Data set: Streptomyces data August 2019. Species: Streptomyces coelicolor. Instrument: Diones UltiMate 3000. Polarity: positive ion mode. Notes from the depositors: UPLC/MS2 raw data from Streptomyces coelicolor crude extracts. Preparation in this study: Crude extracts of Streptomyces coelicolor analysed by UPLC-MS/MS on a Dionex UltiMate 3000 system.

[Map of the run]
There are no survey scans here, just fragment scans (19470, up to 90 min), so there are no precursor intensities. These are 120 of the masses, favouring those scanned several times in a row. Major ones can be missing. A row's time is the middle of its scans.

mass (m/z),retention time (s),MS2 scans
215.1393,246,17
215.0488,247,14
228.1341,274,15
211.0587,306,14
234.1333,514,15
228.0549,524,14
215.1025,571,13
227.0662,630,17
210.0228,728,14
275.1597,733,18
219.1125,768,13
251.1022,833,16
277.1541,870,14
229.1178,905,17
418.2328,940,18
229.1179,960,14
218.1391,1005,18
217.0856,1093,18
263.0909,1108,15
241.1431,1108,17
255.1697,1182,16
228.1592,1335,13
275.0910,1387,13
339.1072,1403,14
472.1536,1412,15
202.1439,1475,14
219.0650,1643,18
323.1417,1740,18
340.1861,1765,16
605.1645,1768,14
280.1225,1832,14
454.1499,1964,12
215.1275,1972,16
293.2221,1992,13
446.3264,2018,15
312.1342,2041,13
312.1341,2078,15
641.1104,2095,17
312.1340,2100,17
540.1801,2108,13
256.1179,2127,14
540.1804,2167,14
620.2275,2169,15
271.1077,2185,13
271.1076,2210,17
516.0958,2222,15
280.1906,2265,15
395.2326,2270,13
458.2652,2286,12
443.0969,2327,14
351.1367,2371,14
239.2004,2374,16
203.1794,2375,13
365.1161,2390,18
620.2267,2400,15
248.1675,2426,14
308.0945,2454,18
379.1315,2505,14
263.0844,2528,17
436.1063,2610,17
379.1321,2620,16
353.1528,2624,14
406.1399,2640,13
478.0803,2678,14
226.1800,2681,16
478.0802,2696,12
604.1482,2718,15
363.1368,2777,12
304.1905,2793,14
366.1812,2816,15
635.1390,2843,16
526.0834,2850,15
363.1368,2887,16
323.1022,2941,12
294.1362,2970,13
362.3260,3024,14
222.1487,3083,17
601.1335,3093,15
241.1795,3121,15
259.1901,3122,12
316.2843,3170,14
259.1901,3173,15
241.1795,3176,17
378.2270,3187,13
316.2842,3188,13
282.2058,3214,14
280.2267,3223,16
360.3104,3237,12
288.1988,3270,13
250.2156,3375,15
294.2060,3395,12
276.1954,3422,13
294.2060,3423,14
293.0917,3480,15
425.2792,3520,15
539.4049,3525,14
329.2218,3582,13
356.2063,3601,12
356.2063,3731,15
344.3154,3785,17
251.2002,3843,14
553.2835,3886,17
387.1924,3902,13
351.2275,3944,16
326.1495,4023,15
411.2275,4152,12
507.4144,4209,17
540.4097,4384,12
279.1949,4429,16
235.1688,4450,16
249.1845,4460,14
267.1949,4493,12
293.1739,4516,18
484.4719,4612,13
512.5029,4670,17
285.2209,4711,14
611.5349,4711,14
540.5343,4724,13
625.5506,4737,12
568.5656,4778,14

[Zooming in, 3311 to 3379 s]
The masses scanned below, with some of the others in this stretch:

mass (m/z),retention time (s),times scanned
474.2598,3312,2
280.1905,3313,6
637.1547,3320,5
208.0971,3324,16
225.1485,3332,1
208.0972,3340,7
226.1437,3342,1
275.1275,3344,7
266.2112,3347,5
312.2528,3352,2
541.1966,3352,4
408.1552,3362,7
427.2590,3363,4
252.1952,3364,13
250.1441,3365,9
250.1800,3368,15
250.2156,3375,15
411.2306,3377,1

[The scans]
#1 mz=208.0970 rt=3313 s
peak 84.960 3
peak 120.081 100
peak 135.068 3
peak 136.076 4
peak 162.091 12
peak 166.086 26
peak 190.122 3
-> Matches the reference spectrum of N-acetylphenylalanine. Formula C11H13NO3, ion [M+H]+, structure CC(=O)NC(Cc1ccccc1)C(=O)O. Class: Carboxylic acids and derivatives.
Peaks:
- 120.081: C8H10N+ phenylalanine immonium
- 162.091: C10H12NO+ loss of CH2O2
- 166.086: C9H12NO2+ loss of C2H2O

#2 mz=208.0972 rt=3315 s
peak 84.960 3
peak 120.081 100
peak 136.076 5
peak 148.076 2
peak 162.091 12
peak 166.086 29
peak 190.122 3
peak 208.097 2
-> N-acetylphenylalanine, C11H13NO3, [M+H]+, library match (level 2). SMILES CC(=O)NC(Cc1ccccc1)C(=O)O. Belongs to Carboxylic acids and derivatives.
Peaks:
- 120.081: C8H10N+ phenylalanine immonium
- 162.091: C10H12NO+ loss of CH2O2
- 166.086: C9H12NO2+ loss of C2H2O
- 208.097: C11H14NO3+ (precursor)

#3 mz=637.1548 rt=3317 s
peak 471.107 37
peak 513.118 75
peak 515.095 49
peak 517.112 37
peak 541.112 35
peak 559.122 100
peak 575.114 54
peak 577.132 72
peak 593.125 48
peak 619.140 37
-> Likely formula C32H28O14 ([M+H]+, ion C32H29O14+). (p = 0.99).
Peaks:
- 471.107: C27H19O8+
- 513.118: C29H21O9+
- 515.095: C28H19O10+
- 517.112: C28H21O10+
- 541.112: C30H21O10+
- 559.122: C30H23O11+ loss of C2H6O3
- 575.114: C30H23O12+ loss of C2H6O2
- 577.132: C30H25O12+ loss of C2H4O2
- 593.125: C30H25O13+ loss of C2H4O
- 619.140: C32H27O13+ loss of H2O

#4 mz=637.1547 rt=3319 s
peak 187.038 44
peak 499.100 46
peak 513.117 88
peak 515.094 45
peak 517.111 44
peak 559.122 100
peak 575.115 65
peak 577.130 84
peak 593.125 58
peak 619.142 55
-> Likely formula C32H28O14 ([M+H]+, ion C32H29O14+). (p = 0.99).
Peaks:
- 187.038: C11H7O3+
- 499.100: C28H19O9+
- 513.117: C29H21O9+
- 515.094: C28H19O10+
- 517.111: C28H21O10+
- 559.122: C30H23O11+ loss of C2H6O3
- 575.115: C30H23O12+ loss of C2H6O2
- 577.130: C30H25O12+ loss of C2H4O2
- 593.125: C30H25O13+ loss of C2H4O
- 619.142: C32H27O13+ loss of H2O

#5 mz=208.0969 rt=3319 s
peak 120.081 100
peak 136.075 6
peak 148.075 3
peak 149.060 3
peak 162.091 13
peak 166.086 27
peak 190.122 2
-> Putatively N-acetylphenylalanine (C11H13NO3, [M+H]+): CC(=O)NC(Cc1ccccc1)C(=O)O. (Organic acids and derivatives / Carboxylic acids and derivatives).
Peaks:
- 120.081: C8H10N+ phenylalanine immonium
- 149.060: C9H9O2+ loss of C2H5NO
- 162.091: C10H12NO+ loss of CH2O2
- 166.086: C9H12NO2+ loss of C2H2O

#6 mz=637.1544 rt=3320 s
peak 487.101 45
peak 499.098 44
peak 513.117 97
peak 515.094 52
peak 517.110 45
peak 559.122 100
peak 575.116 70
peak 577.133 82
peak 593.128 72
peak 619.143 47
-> Likely formula C32H28O14 ([M+H]+, ion C32H29O14+). (p = 0.99).
Peaks:
- 487.101: C27H19O9+
- 499.098: C28H19O9+
- 513.117: C29H21O9+
- 515.094: C28H19O10+
- 517.110: C28H21O10+
- 559.122: C30H23O11+ loss of C2H6O3
- 575.116: C30H23O12+ loss of C2H6O2
- 577.133: C30H25O12+ loss of C2H4O2
- 593.128: C30H25O13+ loss of C2H4O
- 619.143: C32H27O13+ loss of H2O

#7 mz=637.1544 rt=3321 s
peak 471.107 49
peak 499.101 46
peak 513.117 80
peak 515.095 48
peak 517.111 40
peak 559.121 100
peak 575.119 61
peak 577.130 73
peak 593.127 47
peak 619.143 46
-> Likely formula C32H28O14 ([M+H]+, ion C32H29O14+). (p = 0.99).
Peaks:
- 471.107: C27H19O8+
- 499.101: C28H19O9+
- 513.117: C29H21O9+
- 515.095: C28H19O10+
- 517.111: C28H21O10+
- 559.121: C30H23O11+ loss of C2H6O3
- 575.119: C30H23O12+ loss of C2H6O2
- 577.130: C30H25O12+ loss of C2H4O2
- 593.127: C30H25O13+ loss of C2H4O
- 619.143: C32H27O13+ loss of H2O

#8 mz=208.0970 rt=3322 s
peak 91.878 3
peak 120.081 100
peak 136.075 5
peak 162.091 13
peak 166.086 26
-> Tentatively N-acetylphenylalanine, CC(=O)NC(Cc1ccccc1)C(=O)O (C11H13NO3, [M+H]+). (p = 0.61). Class: Carboxylic acids and derivatives.
Ranked candidates for C11H13NO3 [M+H]+:
- N-acetylphenylalanine, CC(=O)NC(Cc1ccccc1)C(=O)O: 61%
- not listed: 39%
Peaks:
- 120.081: C8H10N+ loss of C3H4O3
- 136.075: C8H10NO+ loss of C3H4O2
- 162.091: C10H12NO+ loss of CH2O2
- 166.086: C9H12NO2+ loss of C2H2O

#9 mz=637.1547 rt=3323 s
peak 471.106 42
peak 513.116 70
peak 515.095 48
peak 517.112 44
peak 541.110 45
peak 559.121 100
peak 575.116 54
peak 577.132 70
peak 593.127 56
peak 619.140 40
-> Likely formula C32H28O14 ([M+H]+, ion C32H29O14+). (p = 0.99).
Peaks:
- 471.106: C27H19O8+
- 513.116: C29H21O9+
- 515.095: C28H19O10+
- 517.112: C28H21O10+
- 541.110: C30H21O10+
- 559.121: C30H23O11+ loss of C2H6O3
- 575.116: C30H23O12+ loss of C2H6O2
- 577.132: C30H25O12+ loss of C2H4O2
- 593.127: C30H25O13+ loss of C2H4O
- 619.140: C32H27O13+ loss of H2O

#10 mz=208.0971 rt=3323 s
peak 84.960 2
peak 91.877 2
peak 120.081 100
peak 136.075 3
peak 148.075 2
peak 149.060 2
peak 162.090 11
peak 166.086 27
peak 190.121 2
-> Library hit: N-acetylphenylalanine; C11H13NO3; [M+H]+; CC(=O)NC(Cc1ccccc1)C(=O)O. (Carboxylic acids and derivatives).
Peaks:
- 120.081: C8H10N+ phenylalanine immonium
- 149.060: C9H9O2+ loss of C2H5NO
- 162.090: C10H12NO+ loss of CH2O2
- 166.086: C9H12NO2+ loss of C2H2O

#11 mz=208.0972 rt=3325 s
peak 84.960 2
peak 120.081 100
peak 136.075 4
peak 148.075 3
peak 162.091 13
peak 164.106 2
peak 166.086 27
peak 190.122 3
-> Neutral formula C11H13NO3 ([M+H]+); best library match N-acetylphenylalanine, SMILES CC(=O)NC(Cc1ccccc1)C(=O)O. (Organic acids and derivatives / Carboxylic acids and derivatives).
Peaks:
- 120.081: C8H10N+ phenylalanine immonium
- 162.091: C10H12NO+ loss of CH2O2
- 166.086: C9H12NO2+ loss of C2H2O

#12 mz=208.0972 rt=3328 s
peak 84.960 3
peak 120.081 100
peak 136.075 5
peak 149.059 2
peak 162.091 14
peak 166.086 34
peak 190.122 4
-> C11H13NO3, seen as [M+H]+. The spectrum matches N-acetylphenylalanine, CC(=O)NC(Cc1ccccc1)C(=O)O (MSI level 2). Belongs to Organic acids and derivatives / Carboxylic acids and derivatives.
Peaks:
- 120.081: C8H10N+ phenylalanine immonium
- 149.059: C9H9O2+ loss of C2H5NO
- 162.091: C10H12NO+ loss of CH2O2
- 166.086: C9H12NO2+ loss of C2H2O

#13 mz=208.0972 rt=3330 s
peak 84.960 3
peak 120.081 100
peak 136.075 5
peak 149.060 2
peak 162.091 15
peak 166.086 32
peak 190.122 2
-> N-acetylphenylalanine, C11H13NO3, [M+H]+, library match (level 2). SMILES CC(=O)NC(Cc1ccccc1)C(=O)O. Compound class: Carboxylic acids and derivatives.
Peaks:
- 120.081: C8H10N+ phenylalanine immonium
- 149.060: C9H9O2+ loss of C2H5NO
- 162.091: C10H12NO+ loss of CH2O2
- 166.086: C9H12NO2+ loss of C2H2O

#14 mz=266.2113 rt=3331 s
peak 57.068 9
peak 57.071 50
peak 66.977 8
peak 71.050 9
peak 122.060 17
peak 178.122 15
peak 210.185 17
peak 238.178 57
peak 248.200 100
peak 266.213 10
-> The ion is C16H28NO2+. (p = 1.00).
Peaks:
- 57.071: C4H9+
- 71.050: C4H7O+
- 122.060: C7H8NO+
- 178.122: C11H16NO+ loss of C5H12O
- 210.185: C13H24NO+ loss of C3H4O
- 238.178: C14H24NO2+ loss of C2H4
- 248.200: C16H26NO+ loss of H2O
- 266.213: C16H28NO2+ (precursor)

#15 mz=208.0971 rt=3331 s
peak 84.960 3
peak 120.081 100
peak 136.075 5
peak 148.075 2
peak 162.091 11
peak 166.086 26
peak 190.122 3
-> Putatively N-acetylphenylalanine (C11H13NO3, [M+H]+): CC(=O)NC(Cc1ccccc1)C(=O)O. (Organic acids and derivatives / Carboxylic acids and derivatives).
Peaks:
- 120.081: C8H10N+ phenylalanine immonium
- 162.091: C10H12NO+ loss of CH2O2
- 166.086: C9H12NO2+ loss of C2H2O

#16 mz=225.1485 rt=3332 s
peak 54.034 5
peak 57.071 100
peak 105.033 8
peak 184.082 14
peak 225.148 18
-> The ion is C13H21O3+. This scan alone may not settle the call. (p = 0.97).
Peaks:
- 57.071: C4H9+
- 105.033: C7H5O+
- 225.148: C13H21O3+ (precursor)

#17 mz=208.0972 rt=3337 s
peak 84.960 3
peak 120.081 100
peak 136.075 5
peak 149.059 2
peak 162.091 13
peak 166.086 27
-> Level 2: N-acetylphenylalanine | C11H13NO3 | [M+H]+ | CC(=O)NC(Cc1ccccc1)C(=O)O. Compound class: Organic acids and derivatives > Carboxylic acids and derivatives.
Peaks:
- 120.081: C8H10N+ phenylalanine immonium
- 149.059: C9H9O2+ loss of C2H5NO
- 162.091: C10H12NO+ loss of CH2O2
- 166.086: C9H12NO2+ loss of C2H2O

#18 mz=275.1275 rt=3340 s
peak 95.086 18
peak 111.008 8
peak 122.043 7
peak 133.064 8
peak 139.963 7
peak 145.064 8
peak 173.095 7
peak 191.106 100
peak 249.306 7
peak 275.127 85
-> Likely formula C16H18O4 ([M+H]+, ion C16H19O4+). (p = 0.97).
Peaks:
- 95.086: C7H11+
- 111.008: C5H3O3+
- 133.064: C9H9O+
- 145.064: C10H9O+
- 173.095: C12H13O+
- 191.106: C12H15O2+ loss of C4H4O2
- 275.127: C16H19O4+ (precursor)

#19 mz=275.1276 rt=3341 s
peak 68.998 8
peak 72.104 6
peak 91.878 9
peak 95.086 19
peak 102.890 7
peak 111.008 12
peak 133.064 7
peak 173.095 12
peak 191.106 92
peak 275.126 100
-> Likely formula C16H18O4 ([M+H]+, ion C16H19O4+). (p = 0.96).
Peaks:
- 68.998: C3HO2+
- 95.086: C7H11+
- 111.008: C5H3O3+
- 133.064: C9H9O+
- 173.095: C12H13O+
- 191.106: C12H15O2+ loss of C4H4O2
- 275.126: C16H19O4+ (precursor)

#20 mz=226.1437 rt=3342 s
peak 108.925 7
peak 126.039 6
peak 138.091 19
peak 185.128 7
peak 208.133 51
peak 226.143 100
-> Likely formula C12H19NO3 ([M+H]+, ion C12H20NO3+). (p = 0.90).
Ranked candidates for C12H19NO3 [M+H]+:
- CC12CCC(C(=O)N(CCO)C1=O)C2(C)C: 10%
- not listed: 90%
Peaks:
- 138.091: C8H12NO+ loss of C4H8O2
- 208.133: C12H18NO2+ loss of H2O
- 226.143: C12H20NO3+ (precursor)

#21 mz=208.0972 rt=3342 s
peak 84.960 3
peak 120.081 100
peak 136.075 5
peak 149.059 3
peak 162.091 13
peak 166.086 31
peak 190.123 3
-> [M+H]+ of N-acetylphenylalanine (C11H13NO3); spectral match. O=C(O)C(Cc1ccccc1)NC(C)=O. Belongs to Organic acids and derivatives / Carboxylic acids and derivatives.
Peaks:
- 120.081: C8H10N+ phenylalanine immonium
- 149.059: C9H9O2+ loss of C2H5NO
- 162.091: C10H12NO+ loss of CH2O2
- 166.086: C9H12NO2+ loss of C2H2O

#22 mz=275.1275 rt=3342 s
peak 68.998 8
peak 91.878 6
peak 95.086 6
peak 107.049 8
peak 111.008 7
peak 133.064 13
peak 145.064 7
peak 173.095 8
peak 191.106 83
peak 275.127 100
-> Likely formula C16H18O4 ([M+H]+, ion C16H19O4+). (p = 0.98).
Peaks:
- 68.998: C3HO2+
- 95.086: C7H11+
- 107.049: C7H7O+
- 111.008: C5H3O3+
- 133.064: C9H9O+
- 145.064: C10H9O+
- 173.095: C12H13O+
- 191.106: C12H15O2+ loss of C4H4O2
- 275.127: C16H19O4+ (precursor)

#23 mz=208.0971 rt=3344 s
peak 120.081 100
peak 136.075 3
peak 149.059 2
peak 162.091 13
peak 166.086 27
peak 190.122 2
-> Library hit: N-acetylphenylalanine; C11H13NO3; [M+H]+; CC(=O)NC(Cc1ccccc1)C(=O)O. Belongs to Organic acids and derivatives / Carboxylic acids and derivatives.
Peaks:
- 120.081: C8H10N+ phenylalanine immonium
- 149.059: C9H9O2+ loss of C2H5NO
- 162.091: C10H12NO+ loss of CH2O2
- 166.086: C9H12NO2+ loss of C2H2O

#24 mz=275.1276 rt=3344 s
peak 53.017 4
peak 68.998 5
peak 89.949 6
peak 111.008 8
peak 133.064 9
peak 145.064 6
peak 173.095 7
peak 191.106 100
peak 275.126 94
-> Likely formula C16H18O4 ([M+H]+, ion C16H19O4+). (p = 0.98).
Peaks:
- 68.998: C3HO2+
- 111.008: C5H3O3+
- 133.064: C9H9O+
- 145.064: C10H9O+
- 173.095: C12H13O+
- 191.106: C12H15O2+ loss of C4H4O2
- 275.126: C16H19O4+ (precursor)

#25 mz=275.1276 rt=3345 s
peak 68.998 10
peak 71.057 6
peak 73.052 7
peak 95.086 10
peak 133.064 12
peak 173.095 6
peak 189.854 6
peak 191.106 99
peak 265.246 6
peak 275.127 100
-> Likely formula C16H18O4 ([M+H]+, ion C16H19O4+). (p = 0.95).
Peaks:
- 68.998: C3HO2+
- 95.086: C7H11+
- 133.064: C9H9O+
- 173.095: C12H13O+
- 191.106: C12H15O2+ loss of C4H4O2
- 275.127: C16H19O4+ (precursor)

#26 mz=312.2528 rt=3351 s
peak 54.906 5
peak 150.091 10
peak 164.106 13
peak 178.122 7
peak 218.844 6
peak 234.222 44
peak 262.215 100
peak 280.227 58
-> Likely formula C18H33NO3 ([M+H]+, ion C18H34NO3+). (p = 0.80).
Peaks:
- 150.091: C9H12NO+
- 164.106: C10H14NO+
- 234.222: C16H28N+ loss of C2H6O3
- 262.215: C17H28NO+
- 280.227: C17H30NO2+ loss of CH4O

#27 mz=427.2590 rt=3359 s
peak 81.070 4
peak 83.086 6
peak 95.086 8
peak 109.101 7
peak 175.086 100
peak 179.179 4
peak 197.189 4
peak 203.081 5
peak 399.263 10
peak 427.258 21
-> Ion formula probably C25H35N2O4+. The call may need more than this one scan. (p = 0.54).
Peaks:
- 81.070: C6H9+
- 83.086: C6H11+
- 95.086: C7H11+
- 109.101: C8H13+
- 175.086: C10H11N2O+
- 179.179: C13H23+
- 197.189: C13H25O+
- 203.081: C11H11N2O2+
- 399.263: C24H35N2O3+ loss of CO
- 427.258: C25H35N2O4+ (precursor)

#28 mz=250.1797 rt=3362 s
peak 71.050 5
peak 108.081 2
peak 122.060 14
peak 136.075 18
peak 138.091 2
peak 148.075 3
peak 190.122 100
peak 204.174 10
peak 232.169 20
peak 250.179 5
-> Likely formula C15H23NO2 ([M+H]+, ion C15H24NO2+). (p = 0.91).
Peaks:
- 71.050: C4H7O+
- 122.060: C7H8NO+
- 136.075: C8H10NO+
- 190.122: C12H16NO+ loss of C3H8O
- 204.174: C14H22N+ loss of CH2O2
- 232.169: C15H22NO+ loss of H2O
- 250.179: C15H24NO2+ (precursor)

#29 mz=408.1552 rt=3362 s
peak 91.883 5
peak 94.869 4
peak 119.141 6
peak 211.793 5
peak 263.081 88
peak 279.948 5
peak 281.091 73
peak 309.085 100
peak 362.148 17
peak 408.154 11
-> Likely formula C22H21N3O5 ([M+H]+, ion C22H22N3O5+). (p = 0.95).
Ranked candidates for C22H21N3O5 [M+H]+:
- CC(C)C(NC(=O)c1cc2c([nH]c3ccccc32)c(-c2ccc(CO)o2)n1)C(=O)O (in silico): 23%
- not listed: 77%
Peaks:
- 263.081: C16H11N2O2+
- 281.091: C16H13N2O3+
- 309.085: C17H13N2O4+ loss of C5H9NO
- 362.148: C21H20N3O3+ loss of CH2O2
- 408.154: C22H22N3O5+ (precursor)

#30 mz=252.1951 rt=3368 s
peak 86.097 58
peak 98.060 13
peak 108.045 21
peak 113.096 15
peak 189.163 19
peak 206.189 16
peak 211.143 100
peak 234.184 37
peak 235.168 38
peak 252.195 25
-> The ion is C15H26NO2+. (p = 1.00).
Peaks:
- 86.097: C5H12N+
- 98.060: C5H8NO+
- 108.045: C6H6NO+
- 113.096: C7H13O+
- 189.163: C14H21+ loss of CH5NO2
- 206.189: C14H24N+ loss of CH2O2
- 234.184: C15H24NO+ loss of H2O
- 235.168: C15H23O2+ loss of NH3
- 252.195: C15H26NO2+ (precursor)

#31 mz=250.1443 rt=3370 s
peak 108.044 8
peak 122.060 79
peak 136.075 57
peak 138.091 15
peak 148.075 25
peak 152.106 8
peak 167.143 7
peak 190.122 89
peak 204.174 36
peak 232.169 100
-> The ion is C14H20NO3+. (p = 0.99).
Peaks:
- 108.044: C6H6NO+
- 122.060: C7H8NO+
- 136.075: C8H10NO+
- 138.091: C8H12NO+
- 148.075: C9H10NO+
- 152.106: C9H14NO+ loss of C5H6O2
- 167.143: C11H19O+ loss of C3HNO2
- 190.122: C12H16NO+ loss of C2H4O2

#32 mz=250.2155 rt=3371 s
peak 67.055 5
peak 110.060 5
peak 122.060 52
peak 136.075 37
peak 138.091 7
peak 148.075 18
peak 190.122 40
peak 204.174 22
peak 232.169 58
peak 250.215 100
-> Ion formula probably C16H28NO+. (p = 0.71).
Peaks:
- 67.055: C5H7+
- 110.060: C6H8NO+
- 122.060: C7H8NO+
- 136.075: C8H10NO+
- 138.091: C8H12NO+
- 204.174: C14H22N+ loss of C2H6O
- 250.215: C16H28NO+ (precursor)

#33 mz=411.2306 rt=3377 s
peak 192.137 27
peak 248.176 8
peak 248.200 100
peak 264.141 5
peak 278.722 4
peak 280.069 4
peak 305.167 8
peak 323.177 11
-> Tentative formulas, best first: C21H35N2O4S+ 0.28.

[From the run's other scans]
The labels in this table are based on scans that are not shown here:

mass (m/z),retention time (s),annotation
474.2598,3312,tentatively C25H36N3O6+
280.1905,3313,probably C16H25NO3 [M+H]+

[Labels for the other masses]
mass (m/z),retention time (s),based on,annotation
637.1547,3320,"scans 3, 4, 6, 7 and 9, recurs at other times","probably C32H28O14 [M+H]+ (perhaps background, or a peak's tail)"
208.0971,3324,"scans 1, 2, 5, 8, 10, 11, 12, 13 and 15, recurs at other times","putatively N-acetylphenylalanine, C11H13NO3 [M+H]+ (perhaps background, or a peak's tail)"
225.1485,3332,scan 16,probably C13H21O3+
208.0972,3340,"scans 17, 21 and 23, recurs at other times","putatively N-acetylphenylalanine, C11H13NO3 [M+H]+ (perhaps background, or a peak's tail)"
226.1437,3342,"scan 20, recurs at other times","probably C12H19NO3 [M+H]+ (perhaps background, or a peak's tail)"
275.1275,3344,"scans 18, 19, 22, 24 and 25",probably C16H18O4 [M+H]+
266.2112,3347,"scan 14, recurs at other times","C16H28NO2+ (perhaps background, or a peak's tail)"
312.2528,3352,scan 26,probably C18H33NO3 [M+H]+
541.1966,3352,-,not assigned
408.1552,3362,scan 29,probably C22H21N3O5 [M+H]+
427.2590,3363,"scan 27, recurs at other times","tentatively C25H35N2O4+ (perhaps background, or a peak's tail)"
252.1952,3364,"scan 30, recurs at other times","C15H26NO2+ (perhaps background, or a peak's tail)"
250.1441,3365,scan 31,C14H20NO3+
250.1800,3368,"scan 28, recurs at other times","probably C15H23NO2 [M+H]+ (perhaps background, or a peak's tail)"
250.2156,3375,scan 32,tentatively C16H28NO+
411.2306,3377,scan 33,not assigned